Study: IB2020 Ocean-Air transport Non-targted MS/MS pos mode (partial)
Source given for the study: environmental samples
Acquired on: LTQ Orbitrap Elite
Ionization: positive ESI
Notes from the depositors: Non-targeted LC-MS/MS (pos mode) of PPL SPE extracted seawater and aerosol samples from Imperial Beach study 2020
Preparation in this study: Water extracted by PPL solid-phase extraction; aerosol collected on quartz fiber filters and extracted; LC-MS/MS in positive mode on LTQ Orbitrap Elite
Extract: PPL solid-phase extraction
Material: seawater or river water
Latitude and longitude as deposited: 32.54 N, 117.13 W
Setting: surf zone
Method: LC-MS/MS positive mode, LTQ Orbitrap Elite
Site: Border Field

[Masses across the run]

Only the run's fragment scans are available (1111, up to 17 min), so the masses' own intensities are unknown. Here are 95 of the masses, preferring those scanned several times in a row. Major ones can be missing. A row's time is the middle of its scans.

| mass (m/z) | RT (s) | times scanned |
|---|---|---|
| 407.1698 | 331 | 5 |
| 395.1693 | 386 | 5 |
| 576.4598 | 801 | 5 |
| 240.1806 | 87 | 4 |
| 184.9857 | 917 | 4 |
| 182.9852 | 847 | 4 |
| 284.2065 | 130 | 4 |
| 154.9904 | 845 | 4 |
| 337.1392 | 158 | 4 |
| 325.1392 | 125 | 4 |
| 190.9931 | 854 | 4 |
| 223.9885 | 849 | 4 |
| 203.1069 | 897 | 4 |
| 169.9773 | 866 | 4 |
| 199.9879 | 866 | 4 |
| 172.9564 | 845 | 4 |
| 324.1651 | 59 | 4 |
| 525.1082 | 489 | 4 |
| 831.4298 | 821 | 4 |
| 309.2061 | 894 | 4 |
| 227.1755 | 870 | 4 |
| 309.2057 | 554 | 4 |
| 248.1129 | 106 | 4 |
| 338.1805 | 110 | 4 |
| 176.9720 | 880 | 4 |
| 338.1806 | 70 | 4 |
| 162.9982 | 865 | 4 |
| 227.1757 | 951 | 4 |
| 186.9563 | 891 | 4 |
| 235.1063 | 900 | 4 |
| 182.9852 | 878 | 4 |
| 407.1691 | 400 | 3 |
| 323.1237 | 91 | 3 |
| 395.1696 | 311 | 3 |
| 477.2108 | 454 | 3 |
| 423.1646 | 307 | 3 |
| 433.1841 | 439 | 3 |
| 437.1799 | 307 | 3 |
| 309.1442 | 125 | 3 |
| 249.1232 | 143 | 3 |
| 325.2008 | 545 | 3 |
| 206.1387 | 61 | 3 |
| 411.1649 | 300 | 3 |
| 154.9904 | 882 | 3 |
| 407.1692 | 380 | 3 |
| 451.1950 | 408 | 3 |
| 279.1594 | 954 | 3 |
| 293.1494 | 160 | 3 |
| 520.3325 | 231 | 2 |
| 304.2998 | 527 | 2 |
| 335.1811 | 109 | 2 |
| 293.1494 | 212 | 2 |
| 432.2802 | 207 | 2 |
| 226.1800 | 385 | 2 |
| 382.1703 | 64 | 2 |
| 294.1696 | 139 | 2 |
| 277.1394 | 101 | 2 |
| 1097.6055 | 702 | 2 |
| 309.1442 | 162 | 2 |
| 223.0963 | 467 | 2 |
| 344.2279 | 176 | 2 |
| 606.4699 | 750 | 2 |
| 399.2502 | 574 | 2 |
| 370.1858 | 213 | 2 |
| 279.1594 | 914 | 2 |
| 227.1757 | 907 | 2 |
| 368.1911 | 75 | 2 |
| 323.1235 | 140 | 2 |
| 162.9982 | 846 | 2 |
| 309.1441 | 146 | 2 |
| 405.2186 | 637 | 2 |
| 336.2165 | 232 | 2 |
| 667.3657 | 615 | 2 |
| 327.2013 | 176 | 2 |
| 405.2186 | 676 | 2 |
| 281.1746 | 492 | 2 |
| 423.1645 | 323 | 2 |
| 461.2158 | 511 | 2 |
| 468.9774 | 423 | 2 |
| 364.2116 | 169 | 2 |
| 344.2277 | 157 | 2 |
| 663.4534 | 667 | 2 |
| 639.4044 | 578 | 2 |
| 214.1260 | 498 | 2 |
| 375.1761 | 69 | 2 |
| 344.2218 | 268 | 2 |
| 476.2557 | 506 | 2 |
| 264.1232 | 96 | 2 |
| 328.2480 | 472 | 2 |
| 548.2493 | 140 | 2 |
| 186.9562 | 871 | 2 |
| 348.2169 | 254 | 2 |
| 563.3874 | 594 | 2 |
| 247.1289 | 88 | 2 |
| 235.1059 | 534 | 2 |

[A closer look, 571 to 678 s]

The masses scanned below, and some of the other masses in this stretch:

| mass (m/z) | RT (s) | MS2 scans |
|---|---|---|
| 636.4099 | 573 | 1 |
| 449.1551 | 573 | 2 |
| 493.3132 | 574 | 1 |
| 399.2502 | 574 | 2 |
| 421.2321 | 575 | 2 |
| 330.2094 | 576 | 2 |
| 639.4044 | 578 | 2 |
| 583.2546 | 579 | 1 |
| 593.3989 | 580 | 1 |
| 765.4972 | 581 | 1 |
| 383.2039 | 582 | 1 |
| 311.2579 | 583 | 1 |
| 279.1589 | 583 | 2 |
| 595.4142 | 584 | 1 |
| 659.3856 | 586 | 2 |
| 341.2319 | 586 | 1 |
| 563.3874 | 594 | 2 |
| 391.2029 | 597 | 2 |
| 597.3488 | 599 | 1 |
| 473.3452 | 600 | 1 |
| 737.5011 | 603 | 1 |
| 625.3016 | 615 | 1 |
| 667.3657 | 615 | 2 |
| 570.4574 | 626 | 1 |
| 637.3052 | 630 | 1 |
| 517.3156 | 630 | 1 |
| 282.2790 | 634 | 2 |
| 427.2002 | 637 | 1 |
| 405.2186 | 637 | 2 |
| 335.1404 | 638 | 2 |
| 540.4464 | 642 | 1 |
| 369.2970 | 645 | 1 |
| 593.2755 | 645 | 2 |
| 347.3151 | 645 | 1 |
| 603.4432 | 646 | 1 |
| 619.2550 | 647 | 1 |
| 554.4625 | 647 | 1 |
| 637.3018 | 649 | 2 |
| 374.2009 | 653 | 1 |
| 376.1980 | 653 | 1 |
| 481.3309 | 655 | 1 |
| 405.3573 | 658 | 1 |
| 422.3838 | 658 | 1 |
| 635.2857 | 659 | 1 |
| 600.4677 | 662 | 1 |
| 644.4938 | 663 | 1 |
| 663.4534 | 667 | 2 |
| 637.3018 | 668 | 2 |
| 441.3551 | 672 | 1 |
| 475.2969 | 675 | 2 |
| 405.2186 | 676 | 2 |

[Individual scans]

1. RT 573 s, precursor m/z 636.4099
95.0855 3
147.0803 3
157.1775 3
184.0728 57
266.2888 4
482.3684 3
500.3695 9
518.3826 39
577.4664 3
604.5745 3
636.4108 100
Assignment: Candidate ion formulas, none certain: C35H58NO9+ 0.60. Assuming C35H58NO9+: peaks explained: 518.3826 C31H52NO5+, 147.0803 C10H11O+, 95.0855 C7H11+. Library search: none.

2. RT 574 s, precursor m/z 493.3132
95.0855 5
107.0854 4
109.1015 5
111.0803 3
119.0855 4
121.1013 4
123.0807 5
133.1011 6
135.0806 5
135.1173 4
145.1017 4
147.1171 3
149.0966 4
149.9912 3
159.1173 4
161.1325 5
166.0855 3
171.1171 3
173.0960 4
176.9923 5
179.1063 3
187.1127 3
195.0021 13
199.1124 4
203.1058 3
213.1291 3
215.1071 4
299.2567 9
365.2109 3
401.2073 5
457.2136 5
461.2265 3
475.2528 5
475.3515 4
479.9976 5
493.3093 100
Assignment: Composition C26H46NaO7+; not identified further. This ion alone may not settle the call.

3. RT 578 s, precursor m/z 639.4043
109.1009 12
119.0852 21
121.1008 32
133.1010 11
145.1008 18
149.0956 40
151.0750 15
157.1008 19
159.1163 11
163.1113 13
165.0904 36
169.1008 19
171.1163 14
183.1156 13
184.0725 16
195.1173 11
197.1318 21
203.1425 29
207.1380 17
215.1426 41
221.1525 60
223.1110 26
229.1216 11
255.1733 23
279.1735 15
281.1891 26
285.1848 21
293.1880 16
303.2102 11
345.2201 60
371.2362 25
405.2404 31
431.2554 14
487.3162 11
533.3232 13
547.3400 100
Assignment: Candidate ion formulas, none certain: C42H55O5+ 0.71. Top candidate: [M+H]+ of C42H54O5. Assuming C42H55O5+: assigned product ions: 547.3400 C35H47O5+, 533.3232 C34H45O5+, 431.2554 C29H35O3+, 405.2404 C27H33O3+, 371.2362 C27H31O+, 345.2201 C25H29O+, 303.2102 C23H27+, 293.1880 C21H25O+, 285.1848 C19H25O2+, 281.1891 C20H25O+, 279.1735 C20H23O+, 255.1733 C18H23O+, 229.1216 C15H17O2+, 223.1110 C16H15O+, 221.1525 C14H21O2+, 215.1426 C15H19O+, 207.1380 C13H19O2+, 203.1425 C14H19O+, 197.1318 C15H17+, 183.1156 C14H15+, 171.1163 C13H15+, 169.1008 C13H13+, 165.0904 C10H13O2+, 163.1113 C11H15O+, 159.1163 C12H15+, 157.1008 C12H13+, 151.0750 C9H11O2+, 149.0956 C10H13O+, 145.1008 C11H13+, 133.1010 C10H13+, 121.1008 C9H13+, 119.0852 C9H11+, 109.1009 C8H13+. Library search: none.

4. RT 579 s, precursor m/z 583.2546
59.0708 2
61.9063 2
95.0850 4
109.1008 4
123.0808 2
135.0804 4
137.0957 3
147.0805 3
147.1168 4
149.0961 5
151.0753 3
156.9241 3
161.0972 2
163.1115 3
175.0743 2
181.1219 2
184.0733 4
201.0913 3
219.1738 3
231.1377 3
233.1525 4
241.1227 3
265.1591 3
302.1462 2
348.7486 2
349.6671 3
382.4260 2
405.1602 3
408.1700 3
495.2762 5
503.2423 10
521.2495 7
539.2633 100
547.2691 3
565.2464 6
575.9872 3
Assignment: Best ion formula, uncertain: C33H35N4O6+. Class: Tetrapyrroles and derivatives.
Annotated peaks: 539.2633: C32H35N4O4+ (CO2 lost); 233.1525: C15H21O2+; 149.0961: C10H13O+; 147.1168: C11H15+; 135.0804: C9H11O+; 109.1008: C8H13+

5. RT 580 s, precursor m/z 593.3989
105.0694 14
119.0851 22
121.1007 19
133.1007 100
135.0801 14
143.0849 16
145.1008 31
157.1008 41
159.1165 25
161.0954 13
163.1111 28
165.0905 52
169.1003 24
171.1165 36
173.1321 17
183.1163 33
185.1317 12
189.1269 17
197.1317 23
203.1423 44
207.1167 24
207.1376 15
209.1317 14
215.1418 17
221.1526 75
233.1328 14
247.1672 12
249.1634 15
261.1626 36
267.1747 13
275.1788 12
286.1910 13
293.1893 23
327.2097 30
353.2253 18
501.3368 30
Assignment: Candidate ion formulas, none certain: C41H53O3+ 0.72. Top candidate: [M+H]+ of C41H52O3. Assuming C41H53O3+: assigned ions: 353.2253 C27H29+, 327.2097 C25H27+, 293.1893 C21H25O+, 275.1788 C21H23+, 261.1626 C20H21+, 249.1634 C19H21+, 221.1526 C14H21O2+, 215.1418 C15H19O+, 209.1317 C16H17+, 207.1376 C13H19O2+, 207.1167 C16H15+, 203.1423 C14H19O+, 197.1317 C15H17+, 189.1269 C13H17O+, 185.1317 C14H17+, 183.1163 C14H15+, 173.1321 C13H17+, 171.1165 C13H15+, 169.1003 C13H13+, 165.0905 C10H13O2+, 163.1111 C11H15O+, 161.0954 C11H13O+, 159.1165 C12H15+, 157.1008 C12H13+, 145.1008 C11H13+, 143.0849 C11H11+, 135.0801 C9H11O+, 133.1007 C10H13+, 121.1007 C9H13+, 119.0851 C9H11+, 105.0694 C8H9+. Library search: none. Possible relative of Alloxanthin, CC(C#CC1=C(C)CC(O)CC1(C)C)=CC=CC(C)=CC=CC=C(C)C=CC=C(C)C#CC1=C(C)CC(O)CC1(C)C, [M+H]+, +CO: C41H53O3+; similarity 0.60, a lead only.

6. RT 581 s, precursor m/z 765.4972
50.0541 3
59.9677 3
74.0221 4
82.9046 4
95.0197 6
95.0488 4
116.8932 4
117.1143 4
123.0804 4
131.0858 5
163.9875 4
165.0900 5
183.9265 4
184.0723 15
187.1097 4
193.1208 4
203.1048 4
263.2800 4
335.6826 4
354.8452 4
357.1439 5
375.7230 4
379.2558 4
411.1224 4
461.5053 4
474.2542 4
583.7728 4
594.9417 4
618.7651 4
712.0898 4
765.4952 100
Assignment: Small ions: 123.0804 C8H11O+, 95.0488 C6H7O+. Formula: undetermined. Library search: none.

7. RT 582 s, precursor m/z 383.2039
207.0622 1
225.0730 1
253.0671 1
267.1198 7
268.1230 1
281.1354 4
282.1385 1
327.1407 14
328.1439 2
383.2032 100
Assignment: Likely Tributyl citrate, CCCCOC(=O)CC(O)(CC(=O)OCCCC)C(=O)OCCCC (C18H32O7, [M+Na]+). Class: Carboxylic acids and derivatives.
Annotated peaks: 383.2032: C18H32NaO7+ (precursor); 327.1407: C14H24NaO7+ (C4H8 lost); 281.1354: C13H22NaO5+ (C5H10O2 lost); 267.1198: C12H20NaO5+ (C6H12O2 lost)
Chance of each structure for C18H32O7 [M+Na]+: Tributyl citrate, CCCCOC(=O)CC(O)(CC(=O)OCCCC)C(=O)OCCCC, p=86%; tris(2-methylpropyl) 2-hydroxypropane-1,2,3-tricarboxylate, CC(C)COC(=O)CC(O)(CC(=O)OCC(C)C)C(=O)OCC(C)C, p=6%; none of these, p=8%

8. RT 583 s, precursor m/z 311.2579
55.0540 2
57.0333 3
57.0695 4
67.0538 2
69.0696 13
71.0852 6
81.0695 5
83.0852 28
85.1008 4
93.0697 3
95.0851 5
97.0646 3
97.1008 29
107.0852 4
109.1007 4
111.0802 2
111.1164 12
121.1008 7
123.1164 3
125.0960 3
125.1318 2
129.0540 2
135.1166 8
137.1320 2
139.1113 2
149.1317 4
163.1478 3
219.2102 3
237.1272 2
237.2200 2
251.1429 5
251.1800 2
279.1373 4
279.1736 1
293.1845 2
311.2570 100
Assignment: Tentatively the lipid MG 16:1 (C19H36O4, [M+H-H2O]+).
Annotated peaks: 311.2570: C19H35O3+ (precursor); 237.2200: C16H29O+ (C3H6O2 lost); 219.2102: C16H27+ (C3H8O3 lost); 163.1478: C12H19+ (C7H16O3 lost); 149.1317: C11H17+ (C8H18O3 lost); 139.1113: C9H15O+ (C10H20O2 lost); 137.1320: C10H17+ (C9H18O3 lost); 135.1166: C10H15+ (C9H20O3 lost); 129.0540: C6H9O3+ (C13H26 lost); 125.1318: C9H17+ (C10H18O3 lost); 125.0960: C8H13O+ (C11H22O2 lost); 123.1164: C9H15+ (C10H20O3 lost); 121.1008: C9H13+ (C10H22O3 lost); 111.1164: C8H15+; 111.0802: C7H11O+; 109.1007: C8H13+; 107.0852: C8H11+; 97.1008: C7H13+; 97.0646: C6H9O+; 95.0851: C7H11+; 93.0697: C7H9+; 85.1008: C6H13+; 83.0852: C6H11+; 81.0695: C6H9+; 71.0852: C5H11+; 69.0696: C5H9+; 67.0538: C5H7+; 57.0695: C4H9+; 57.0333: C3H5O+; 55.0540: C4H7+

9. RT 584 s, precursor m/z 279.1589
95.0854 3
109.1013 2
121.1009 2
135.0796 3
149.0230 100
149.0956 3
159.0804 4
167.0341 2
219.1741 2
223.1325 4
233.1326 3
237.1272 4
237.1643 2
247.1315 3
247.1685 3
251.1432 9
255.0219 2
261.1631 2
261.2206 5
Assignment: Likely formula C16H22O4 ([M+H]+, ion C16H23O4+). Class: Benzene and substituted derivatives.
Annotated peaks: 149.0230: C8H5O3+ (C8H18O lost)

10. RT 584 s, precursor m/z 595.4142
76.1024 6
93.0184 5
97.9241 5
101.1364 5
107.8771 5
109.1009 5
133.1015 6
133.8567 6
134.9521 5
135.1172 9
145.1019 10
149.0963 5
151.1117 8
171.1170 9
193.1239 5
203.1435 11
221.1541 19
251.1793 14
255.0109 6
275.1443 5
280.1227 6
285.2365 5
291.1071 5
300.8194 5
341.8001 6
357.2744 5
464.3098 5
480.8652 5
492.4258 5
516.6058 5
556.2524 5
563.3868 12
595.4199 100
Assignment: Precursor loses CH4O to 563.3868. Small ions: 109.1009 C8H13+. Formula: undetermined. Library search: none.

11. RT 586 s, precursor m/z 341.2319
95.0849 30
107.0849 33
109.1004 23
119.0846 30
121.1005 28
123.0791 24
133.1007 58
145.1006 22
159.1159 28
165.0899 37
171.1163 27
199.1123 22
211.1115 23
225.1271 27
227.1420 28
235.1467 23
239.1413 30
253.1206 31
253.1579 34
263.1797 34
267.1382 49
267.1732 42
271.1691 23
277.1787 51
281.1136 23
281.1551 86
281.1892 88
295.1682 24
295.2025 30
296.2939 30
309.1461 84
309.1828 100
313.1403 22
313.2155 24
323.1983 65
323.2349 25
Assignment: Small ions: 133.1007 C10H13+, 121.1005 C9H13+, 109.1004 C8H13+, 107.0849 C8H11+, 95.0849 C7H11+. Formula: undetermined. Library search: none.

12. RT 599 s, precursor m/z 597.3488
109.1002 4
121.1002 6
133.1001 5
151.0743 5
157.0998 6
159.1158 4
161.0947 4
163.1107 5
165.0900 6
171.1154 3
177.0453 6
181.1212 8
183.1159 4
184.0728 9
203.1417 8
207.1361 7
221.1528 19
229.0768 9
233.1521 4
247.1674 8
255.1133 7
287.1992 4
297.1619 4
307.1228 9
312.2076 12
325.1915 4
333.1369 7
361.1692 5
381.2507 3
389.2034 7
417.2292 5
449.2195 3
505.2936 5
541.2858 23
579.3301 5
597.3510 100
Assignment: Precursor loses C4H8 to 541.2858. Small ions: 163.1107 C11H15O+, 159.1158 C12H15+. Formula: undetermined. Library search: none.

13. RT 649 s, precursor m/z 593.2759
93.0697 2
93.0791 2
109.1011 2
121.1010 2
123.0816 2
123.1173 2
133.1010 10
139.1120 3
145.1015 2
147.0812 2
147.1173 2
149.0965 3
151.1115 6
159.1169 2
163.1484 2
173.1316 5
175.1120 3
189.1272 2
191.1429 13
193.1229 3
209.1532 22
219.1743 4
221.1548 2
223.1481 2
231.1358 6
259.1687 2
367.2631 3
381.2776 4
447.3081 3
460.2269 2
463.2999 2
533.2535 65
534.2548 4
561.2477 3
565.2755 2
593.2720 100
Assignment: Precursor loses C2H4O2 to 533.2535. Small ions: 173.1316 C13H17+, 151.1115 C10H15O+, 133.1010 C10H13+. Formula: undetermined. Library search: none.

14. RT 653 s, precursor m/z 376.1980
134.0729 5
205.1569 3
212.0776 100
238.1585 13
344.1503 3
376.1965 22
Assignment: Formula: undetermined. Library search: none.

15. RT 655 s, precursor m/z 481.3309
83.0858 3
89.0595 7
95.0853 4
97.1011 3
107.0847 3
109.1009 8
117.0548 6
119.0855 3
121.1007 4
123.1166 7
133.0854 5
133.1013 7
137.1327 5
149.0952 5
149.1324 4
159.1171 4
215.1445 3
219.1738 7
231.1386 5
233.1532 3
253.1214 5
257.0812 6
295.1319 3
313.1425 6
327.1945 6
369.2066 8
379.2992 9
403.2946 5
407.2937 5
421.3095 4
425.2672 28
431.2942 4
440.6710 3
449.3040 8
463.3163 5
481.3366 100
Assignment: Precursor loses CH4O to 449.3040, C4H8 to 425.2672, C2H4O2 to 421.3095. Small ions: 149.0952 C10H13O+, 133.0854 C6H13O3+, 123.1166 C9H15+, 121.1007 C9H13+, 119.0855 C9H11+, 109.1009 C8H13+, 107.0847 C8H11+, 97.1011 C7H13+, 95.0853 C7H11+, 89.0595 C4H9O2+. Formula: undetermined. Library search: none.

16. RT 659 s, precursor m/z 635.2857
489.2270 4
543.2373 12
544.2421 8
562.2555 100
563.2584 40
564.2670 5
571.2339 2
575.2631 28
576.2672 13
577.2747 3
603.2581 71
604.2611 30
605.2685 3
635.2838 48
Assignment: Likely formula C37H38N4O6 ([M+H]+, ion C37H39N4O6+). Class: Tetrapyrroles and derivatives.
Annotated peaks: 635.2838: C37H39N4O6+ (precursor); 603.2581: C36H35N4O5+ (CH4O lost); 575.2631: C35H35N4O4+ (C2H4O2 lost); 544.2421: C31H34N3O6+ (C6H5N lost); 543.2373: C34H31N4O3+ (C3H8O3 lost)

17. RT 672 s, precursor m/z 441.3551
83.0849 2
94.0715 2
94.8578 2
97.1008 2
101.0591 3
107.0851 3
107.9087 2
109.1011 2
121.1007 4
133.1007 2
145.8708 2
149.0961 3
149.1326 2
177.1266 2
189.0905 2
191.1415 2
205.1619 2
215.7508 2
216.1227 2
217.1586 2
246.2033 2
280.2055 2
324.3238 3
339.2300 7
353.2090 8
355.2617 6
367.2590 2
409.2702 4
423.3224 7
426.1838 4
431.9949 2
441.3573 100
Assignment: Small ions: 133.1007 C10H13+, 121.1007 C9H13+, 109.1011 C8H13+, 107.0851 C8H11+, 101.0591 C5H9O2+, 97.1008 C7H13+, 83.0849 C6H11+. Formula: undetermined. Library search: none.

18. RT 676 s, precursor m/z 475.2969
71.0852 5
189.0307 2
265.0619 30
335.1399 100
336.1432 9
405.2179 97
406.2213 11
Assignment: Best ion formula, uncertain: C28H44O4P+. Class: Organic phosphoric acids and derivatives.
Annotated peaks: 405.2179: C23H34O4P+ (C5H10 lost); 335.1399: C18H24O4P+ (C10H20 lost); 265.0619: C13H14O4P+; 71.0852: C5H11+

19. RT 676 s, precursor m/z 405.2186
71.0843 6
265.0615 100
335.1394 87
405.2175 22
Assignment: Likely formula C23H33O4P ([M+H]+, ion C23H34O4P+). Class: Organic phosphoric acids and derivatives.
Annotated peaks: 405.2175: C23H34O4P+ (precursor); 335.1394: C18H24O4P+ (C5H10 lost); 265.0615: C13H14O4P+ (C10H20 lost); 71.0843: C5H11+
Chance of each structure for C23H33O4P [M+H]+: CCC(C)(C)c1ccc(OP(=O)(OC)Oc2ccc(C(C)(C)CC)cc2)cc1 (in silico), p=17%; none of these, p=83%

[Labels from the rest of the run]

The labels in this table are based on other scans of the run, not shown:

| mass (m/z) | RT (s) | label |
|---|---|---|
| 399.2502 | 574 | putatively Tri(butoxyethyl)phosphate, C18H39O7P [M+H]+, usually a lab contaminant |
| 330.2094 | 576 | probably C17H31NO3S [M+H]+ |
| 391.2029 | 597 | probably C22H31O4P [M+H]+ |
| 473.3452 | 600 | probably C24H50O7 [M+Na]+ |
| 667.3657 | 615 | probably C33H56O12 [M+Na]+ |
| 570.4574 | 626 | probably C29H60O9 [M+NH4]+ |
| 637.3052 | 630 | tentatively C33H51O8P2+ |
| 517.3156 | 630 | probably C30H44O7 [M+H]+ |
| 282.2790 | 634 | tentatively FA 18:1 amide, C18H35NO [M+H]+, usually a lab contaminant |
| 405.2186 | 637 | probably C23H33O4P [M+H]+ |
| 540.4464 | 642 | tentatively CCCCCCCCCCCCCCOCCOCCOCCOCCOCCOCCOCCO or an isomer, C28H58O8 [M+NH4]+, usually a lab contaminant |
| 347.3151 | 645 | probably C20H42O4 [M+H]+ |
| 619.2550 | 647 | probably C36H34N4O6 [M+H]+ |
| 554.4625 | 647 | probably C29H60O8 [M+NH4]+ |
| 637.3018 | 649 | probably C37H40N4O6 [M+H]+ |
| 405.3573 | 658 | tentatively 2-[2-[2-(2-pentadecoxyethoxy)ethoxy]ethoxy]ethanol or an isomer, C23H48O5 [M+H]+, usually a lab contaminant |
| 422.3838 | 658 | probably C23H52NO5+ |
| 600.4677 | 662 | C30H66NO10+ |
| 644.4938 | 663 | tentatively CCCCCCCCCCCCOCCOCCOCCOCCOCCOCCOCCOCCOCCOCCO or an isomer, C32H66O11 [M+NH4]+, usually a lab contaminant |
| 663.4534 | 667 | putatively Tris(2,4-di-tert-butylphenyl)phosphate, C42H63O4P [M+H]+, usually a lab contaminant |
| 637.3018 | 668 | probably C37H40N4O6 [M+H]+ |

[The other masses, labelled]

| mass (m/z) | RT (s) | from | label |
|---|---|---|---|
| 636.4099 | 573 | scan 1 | unknown |
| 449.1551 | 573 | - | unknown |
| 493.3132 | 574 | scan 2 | probably C26H46NaO7+ |
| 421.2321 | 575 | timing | probably [M+Na]+ of the molecule that gives 399.2502 (putatively Tri(butoxyethyl)phosphate), usually a lab contaminant |
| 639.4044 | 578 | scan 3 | unknown |
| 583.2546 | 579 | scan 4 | tentatively C33H35N4O6+ |
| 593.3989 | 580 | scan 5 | unknown |
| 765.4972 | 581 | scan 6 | unknown |
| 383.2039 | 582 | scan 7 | likely Tributyl citrate, C18H32O7 [M+Na]+, usually a lab contaminant |
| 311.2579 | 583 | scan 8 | tentatively MG 16:1, C19H36O4 [M+H-H2O]+ |
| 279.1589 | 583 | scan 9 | probably C16H22O4 [M+H]+ |
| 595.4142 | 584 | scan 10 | unknown |
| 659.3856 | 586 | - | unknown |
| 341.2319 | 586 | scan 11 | unknown |
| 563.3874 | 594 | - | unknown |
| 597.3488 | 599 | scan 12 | unknown |
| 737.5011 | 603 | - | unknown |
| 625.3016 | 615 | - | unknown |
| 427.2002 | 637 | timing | probably [M+Na]+ of the molecule that gives 405.2186 (C23H33O4P) |
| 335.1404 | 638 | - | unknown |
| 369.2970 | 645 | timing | probably [M+Na]+ of the molecule that gives 347.3151 (C20H42O4) |
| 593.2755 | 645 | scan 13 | unknown |
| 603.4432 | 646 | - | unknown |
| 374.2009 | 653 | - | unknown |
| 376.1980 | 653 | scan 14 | unknown |
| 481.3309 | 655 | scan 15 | unknown |
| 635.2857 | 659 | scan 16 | probably C37H38N4O6 [M+H]+ |
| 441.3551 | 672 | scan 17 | unknown |
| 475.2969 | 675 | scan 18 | tentatively C28H44O4P+ |
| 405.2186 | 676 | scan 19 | probably C23H33O4P [M+H]+ |

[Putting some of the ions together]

- At 574 s, 2 masses probably come from one molecule, putatively Tri(butoxyethyl)phosphate (C18H39O7P), usually a lab contaminant: 399.2502 [M+H]+ and 421.2321 [M+Na]+.
- At 637 s, 2 masses probably come from one molecule, C23H33O4P: 405.2186 [M+H]+ and 427.2002 [M+Na]+.
- At 645 s, 2 masses probably come from one molecule, C20H42O4: 347.3151 [M+H]+ and 369.2970 [M+Na]+.